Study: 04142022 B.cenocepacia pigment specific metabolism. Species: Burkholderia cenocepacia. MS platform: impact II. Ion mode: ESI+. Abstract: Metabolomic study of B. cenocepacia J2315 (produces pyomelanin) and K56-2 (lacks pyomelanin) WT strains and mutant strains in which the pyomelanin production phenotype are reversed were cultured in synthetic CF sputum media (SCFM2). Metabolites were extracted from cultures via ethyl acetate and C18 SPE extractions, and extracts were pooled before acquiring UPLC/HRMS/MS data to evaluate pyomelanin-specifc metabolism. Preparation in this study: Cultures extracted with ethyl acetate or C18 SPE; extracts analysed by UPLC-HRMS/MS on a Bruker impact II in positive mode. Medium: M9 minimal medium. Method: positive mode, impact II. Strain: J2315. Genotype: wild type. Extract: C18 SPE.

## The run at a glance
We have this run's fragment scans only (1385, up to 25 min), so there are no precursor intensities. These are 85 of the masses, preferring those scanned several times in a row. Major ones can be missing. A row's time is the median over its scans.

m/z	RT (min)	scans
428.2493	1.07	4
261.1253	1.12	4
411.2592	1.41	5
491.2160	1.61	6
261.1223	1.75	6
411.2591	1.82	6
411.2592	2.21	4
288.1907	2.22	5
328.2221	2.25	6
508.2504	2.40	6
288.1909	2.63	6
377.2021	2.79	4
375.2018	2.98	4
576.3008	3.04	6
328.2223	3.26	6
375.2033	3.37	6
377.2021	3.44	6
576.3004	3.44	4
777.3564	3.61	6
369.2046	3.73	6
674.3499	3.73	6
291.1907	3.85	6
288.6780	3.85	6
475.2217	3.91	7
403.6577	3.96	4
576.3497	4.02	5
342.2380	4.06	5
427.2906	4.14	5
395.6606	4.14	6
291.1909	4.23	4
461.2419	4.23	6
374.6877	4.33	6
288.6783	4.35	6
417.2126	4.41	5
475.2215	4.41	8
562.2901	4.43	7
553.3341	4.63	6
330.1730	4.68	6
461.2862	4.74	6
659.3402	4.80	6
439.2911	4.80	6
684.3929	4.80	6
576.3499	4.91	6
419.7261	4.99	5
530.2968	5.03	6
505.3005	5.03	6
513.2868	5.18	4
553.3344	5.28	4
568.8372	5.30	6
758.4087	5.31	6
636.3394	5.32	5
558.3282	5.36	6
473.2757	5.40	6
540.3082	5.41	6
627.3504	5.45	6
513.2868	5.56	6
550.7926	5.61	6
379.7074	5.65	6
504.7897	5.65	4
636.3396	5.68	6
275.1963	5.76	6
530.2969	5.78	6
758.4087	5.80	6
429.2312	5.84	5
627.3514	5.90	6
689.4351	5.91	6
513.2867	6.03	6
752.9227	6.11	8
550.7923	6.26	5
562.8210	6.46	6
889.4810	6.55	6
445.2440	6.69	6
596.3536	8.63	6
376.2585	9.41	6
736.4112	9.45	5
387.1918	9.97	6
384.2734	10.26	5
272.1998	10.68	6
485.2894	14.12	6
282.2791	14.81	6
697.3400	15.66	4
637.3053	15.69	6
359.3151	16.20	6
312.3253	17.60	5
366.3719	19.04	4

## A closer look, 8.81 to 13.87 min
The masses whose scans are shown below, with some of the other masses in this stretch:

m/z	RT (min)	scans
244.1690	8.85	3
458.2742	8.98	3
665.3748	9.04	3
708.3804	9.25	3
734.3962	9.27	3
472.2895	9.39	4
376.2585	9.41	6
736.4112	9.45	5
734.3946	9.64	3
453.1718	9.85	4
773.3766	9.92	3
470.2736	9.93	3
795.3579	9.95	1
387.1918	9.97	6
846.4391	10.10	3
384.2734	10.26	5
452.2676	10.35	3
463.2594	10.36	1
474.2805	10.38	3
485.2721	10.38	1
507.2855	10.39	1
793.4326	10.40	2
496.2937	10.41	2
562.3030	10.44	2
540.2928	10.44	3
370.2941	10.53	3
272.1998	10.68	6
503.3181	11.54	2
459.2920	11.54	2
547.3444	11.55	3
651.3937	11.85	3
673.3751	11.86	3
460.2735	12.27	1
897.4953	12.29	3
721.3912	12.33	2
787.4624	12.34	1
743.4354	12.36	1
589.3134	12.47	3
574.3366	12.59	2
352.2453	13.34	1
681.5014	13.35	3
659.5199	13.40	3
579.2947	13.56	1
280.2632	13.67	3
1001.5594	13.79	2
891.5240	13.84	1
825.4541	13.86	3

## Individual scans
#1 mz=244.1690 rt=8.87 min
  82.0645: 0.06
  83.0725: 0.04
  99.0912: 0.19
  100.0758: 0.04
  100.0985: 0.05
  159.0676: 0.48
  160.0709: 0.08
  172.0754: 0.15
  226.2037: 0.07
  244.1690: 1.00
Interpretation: Fragments: 172.0754 C11H10NO+, 100.0758 C5H10NO+, 82.0645 C5H8N+. Tentatively HHQ, CCCCCCCc1cc(=O)c2ccccc2[nH]1 (C16H21NO, [M+H]+). Confidence 0.61. Class: Quinolines and derivatives.
Structure candidates for C16H21NO [M+H]+, most likely first:
HHQ, CCCCCCCc1cc(=O)c2ccccc2[nH]1 (0.61)
2-(5-methylhexyl)-1H-quinolin-4-one, CC(C)CCCCc1cc(=O)c2ccccc2[nH]1 (0.03)
none of these (0.36)

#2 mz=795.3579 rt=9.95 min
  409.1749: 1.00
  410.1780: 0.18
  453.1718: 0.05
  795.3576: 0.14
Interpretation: Tentative composition C42H52N4NaO10+. Confidence 0.65.

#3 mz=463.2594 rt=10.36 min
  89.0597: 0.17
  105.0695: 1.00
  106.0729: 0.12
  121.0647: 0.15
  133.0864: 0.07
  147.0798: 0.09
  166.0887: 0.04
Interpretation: Small ions: 133.0864 C6H13O3+, 105.0695 C8H9+, 89.0597 C4H9O2+. Commonly read as 89.0597 (polyethylene glycol unit), though other structures fit. Formula candidates: C28H35N2O4+ 0.38. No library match.

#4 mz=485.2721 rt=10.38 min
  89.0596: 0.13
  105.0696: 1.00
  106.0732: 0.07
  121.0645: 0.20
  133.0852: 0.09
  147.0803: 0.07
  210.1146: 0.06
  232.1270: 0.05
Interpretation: Small ions: 105.0696 C8H9+, 89.0596 C4H9O2+. Formula: undetermined. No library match.

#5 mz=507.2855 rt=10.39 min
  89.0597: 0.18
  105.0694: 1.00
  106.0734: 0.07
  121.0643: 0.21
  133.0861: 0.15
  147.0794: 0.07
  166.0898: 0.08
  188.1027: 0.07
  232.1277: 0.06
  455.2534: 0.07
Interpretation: Small ions: 133.0861 C6H13O3+, 105.0694 C8H9+, 89.0597 C4H9O2+. Commonly read as 89.0597 (polyethylene glycol unit), though other structures fit. Formula: undetermined. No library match.

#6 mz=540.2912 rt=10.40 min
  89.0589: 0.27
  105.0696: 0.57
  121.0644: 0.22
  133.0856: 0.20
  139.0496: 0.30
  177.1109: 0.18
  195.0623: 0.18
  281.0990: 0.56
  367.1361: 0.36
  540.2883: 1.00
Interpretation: Small ions: 139.0496 C6H7N2O2+, 105.0696 C8H9+. Formula: undetermined. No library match.

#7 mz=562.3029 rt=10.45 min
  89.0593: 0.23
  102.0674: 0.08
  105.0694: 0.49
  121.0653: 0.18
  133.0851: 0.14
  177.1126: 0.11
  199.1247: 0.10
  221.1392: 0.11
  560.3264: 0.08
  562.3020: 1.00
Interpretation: Small ions: 121.0653 C8H9O+, 105.0694 C8H9+, 89.0593 C4H9O2+. Commonly read as 89.0593 (polyethylene glycol unit), though other structures fit. Formula: undetermined. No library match.

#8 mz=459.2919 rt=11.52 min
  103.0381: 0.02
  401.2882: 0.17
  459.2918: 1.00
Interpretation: The ion is C22H44NaO8+. This scan alone may not settle the call. Confidence 0.96.

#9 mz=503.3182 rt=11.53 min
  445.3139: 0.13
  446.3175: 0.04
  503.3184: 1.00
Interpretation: Tentative composition C24H48NaO9+. Confidence 0.59.
Structure candidates for C24H48O9 [M+Na]+, most likely first:
CCCCCCCCCCOCCOCCOCCOCCOCCOCCOCC(=O)O (0.43)
none of these (0.57)

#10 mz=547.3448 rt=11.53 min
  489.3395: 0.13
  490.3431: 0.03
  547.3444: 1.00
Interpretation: Ion C26H52NaO10+, likely [M+Na]+ of C26H52O10; structure open. Confidence 0.90.
Structure candidates for C26H52O10 [M+Na]+, most likely first:
CCCCCCCCCCOCCOCCOCCOCCOCCOCCOCCOCC(=O)O (0.46)
none of these (0.54)

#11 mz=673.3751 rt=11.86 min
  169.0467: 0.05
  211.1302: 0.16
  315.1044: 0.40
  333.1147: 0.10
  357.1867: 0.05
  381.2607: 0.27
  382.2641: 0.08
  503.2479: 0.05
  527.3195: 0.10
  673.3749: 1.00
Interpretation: Losses from the precursor: C6H10O4 to 527.3195. Tentatively Rha-Rha-C10-C10, CCCCCCCC(CC(=O)O)OC(=O)CC(CCCCCCC)OC1OC(C)C(O)C(O)C1OC1OC(C)C(O)C(O)C1O or a related isomer (C32H58O13, [M+Na]+). Confidence 0.66. Class: Fatty Acyls.

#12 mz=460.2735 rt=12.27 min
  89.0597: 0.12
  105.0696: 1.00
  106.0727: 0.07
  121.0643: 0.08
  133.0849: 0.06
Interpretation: Small ions: 105.0696 C8H9+, 89.0597 C4H9O2+. Formula: undetermined. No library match.

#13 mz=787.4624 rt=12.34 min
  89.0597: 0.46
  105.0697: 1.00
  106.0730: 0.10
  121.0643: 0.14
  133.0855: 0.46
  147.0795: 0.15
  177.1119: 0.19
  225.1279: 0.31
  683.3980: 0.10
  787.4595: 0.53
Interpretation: Small ions: 105.0697 C8H9+, 89.0597 C4H9O2+. Commonly read as 89.0597 (polyethylene glycol unit), though other structures fit. Formula: undetermined. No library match.

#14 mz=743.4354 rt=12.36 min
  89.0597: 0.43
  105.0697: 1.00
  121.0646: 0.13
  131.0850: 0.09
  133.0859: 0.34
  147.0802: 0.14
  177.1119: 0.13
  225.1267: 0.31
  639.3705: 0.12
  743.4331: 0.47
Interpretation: Formula candidates: C42H63O11+ 0.68. Top candidate: [M+H]+ of C42H62O11. If C42H63O11+: assigned product ions: 225.1267 C16H17O+, 147.0802 C10H11O+, 105.0697 C8H9+. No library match.

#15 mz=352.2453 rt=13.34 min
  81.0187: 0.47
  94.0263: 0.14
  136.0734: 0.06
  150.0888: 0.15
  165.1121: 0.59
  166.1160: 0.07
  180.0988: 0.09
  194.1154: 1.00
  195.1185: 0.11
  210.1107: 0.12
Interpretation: Fragment formulas: 210.1107 C9H17NNaO3+, 194.1154 C9H17NNaO2+, 180.0988 C8H15NNaO2+, 165.1121 C7H17O4+, 150.0888 C7H13NNaO+, 94.0263 C3H5NNaO+. Ion C18H35NNaO4+, likely [M+Na]+ of C18H35NO4; structure open. Confidence 0.76.
Structure candidates for C18H35NO4 [M+Na]+, most likely first:
CCCCCCCCC1OOC(CCCCCCCC(N)=O)O1 (in silico) (0.19)
none of these (0.81)

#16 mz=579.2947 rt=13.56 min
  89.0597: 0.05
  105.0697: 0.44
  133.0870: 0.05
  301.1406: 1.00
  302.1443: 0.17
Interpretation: Small ions: 105.0697 C8H9+, 89.0597 C4H9O2+. Formula: undetermined. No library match.

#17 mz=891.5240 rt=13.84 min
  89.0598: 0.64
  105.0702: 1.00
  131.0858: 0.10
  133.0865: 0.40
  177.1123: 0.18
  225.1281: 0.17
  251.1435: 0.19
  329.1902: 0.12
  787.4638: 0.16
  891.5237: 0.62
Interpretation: Small ions: 133.0865 C6H13O3+, 131.0858 C10H11+, 105.0702 C8H9+, 89.0598 C4H9O2+. Commonly read as 133.0865 (polyethylene glycol unit), 89.0598 (polyethylene glycol unit), though other structures fit. Formula: undetermined. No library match.

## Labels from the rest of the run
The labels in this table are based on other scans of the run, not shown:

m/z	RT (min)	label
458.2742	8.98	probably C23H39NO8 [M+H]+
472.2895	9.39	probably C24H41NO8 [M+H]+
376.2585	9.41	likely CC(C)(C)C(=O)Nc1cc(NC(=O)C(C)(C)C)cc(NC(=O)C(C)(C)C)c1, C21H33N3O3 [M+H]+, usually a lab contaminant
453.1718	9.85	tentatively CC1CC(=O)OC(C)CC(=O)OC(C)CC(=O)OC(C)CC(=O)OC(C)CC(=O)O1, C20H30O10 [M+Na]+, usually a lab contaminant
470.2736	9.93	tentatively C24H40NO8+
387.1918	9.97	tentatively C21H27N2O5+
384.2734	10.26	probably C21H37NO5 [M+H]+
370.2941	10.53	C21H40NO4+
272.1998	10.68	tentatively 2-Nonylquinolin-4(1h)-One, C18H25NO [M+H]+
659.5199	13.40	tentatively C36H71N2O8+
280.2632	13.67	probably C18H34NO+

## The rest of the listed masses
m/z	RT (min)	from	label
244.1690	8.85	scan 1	tentatively HHQ, C16H21NO [M+H]+
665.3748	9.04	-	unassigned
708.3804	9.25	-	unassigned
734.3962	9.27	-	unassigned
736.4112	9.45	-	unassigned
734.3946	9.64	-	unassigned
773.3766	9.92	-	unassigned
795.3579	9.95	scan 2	tentatively C42H52N4NaO10+
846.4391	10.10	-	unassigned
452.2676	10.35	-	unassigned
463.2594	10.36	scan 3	unassigned
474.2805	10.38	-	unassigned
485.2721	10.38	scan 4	unassigned
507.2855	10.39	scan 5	unassigned
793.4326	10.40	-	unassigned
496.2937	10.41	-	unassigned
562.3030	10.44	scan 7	unassigned
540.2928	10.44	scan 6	unassigned
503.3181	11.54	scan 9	tentatively C24H48NaO9+
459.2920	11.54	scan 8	probably C22H44NaO8+
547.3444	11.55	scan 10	probably C26H52O10 [M+Na]+
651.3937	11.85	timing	probably [M+H]+ of the molecule that gives 673.3751 (tentatively Rha-Rha-C10-C10 or an isomer)
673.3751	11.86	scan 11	tentatively Rha-Rha-C10-C10 or an isomer, C32H58O13 [M+Na]+
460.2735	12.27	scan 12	unassigned
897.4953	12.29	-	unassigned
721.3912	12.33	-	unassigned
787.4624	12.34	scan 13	unassigned
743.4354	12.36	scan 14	unassigned
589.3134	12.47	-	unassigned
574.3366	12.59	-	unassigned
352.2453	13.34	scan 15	probably C18H35NO4 [M+Na]+
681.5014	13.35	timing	probably [2M+Na]+ of the molecule that gives 352.2453 (C18H35NO4)
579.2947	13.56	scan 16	unassigned
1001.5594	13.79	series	probably an ethoxylated polymer, in a series with steps of C2H4O
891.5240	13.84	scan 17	unassigned
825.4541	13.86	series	probably an ethoxylated polymer, in a series with steps of C2H4O

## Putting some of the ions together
- At 11.86 min, 2 masses probably come from one molecule, tentatively Rha-Rha-C10-C10 or an isomer (C32H58O13): 673.3751 [M+Na]+ and 651.3937 [M+H]+.
- At 13.34 min, 2 masses probably come from one molecule, C18H35NO4: 352.2453 [M+Na]+ and 681.5014 [2M+Na]+.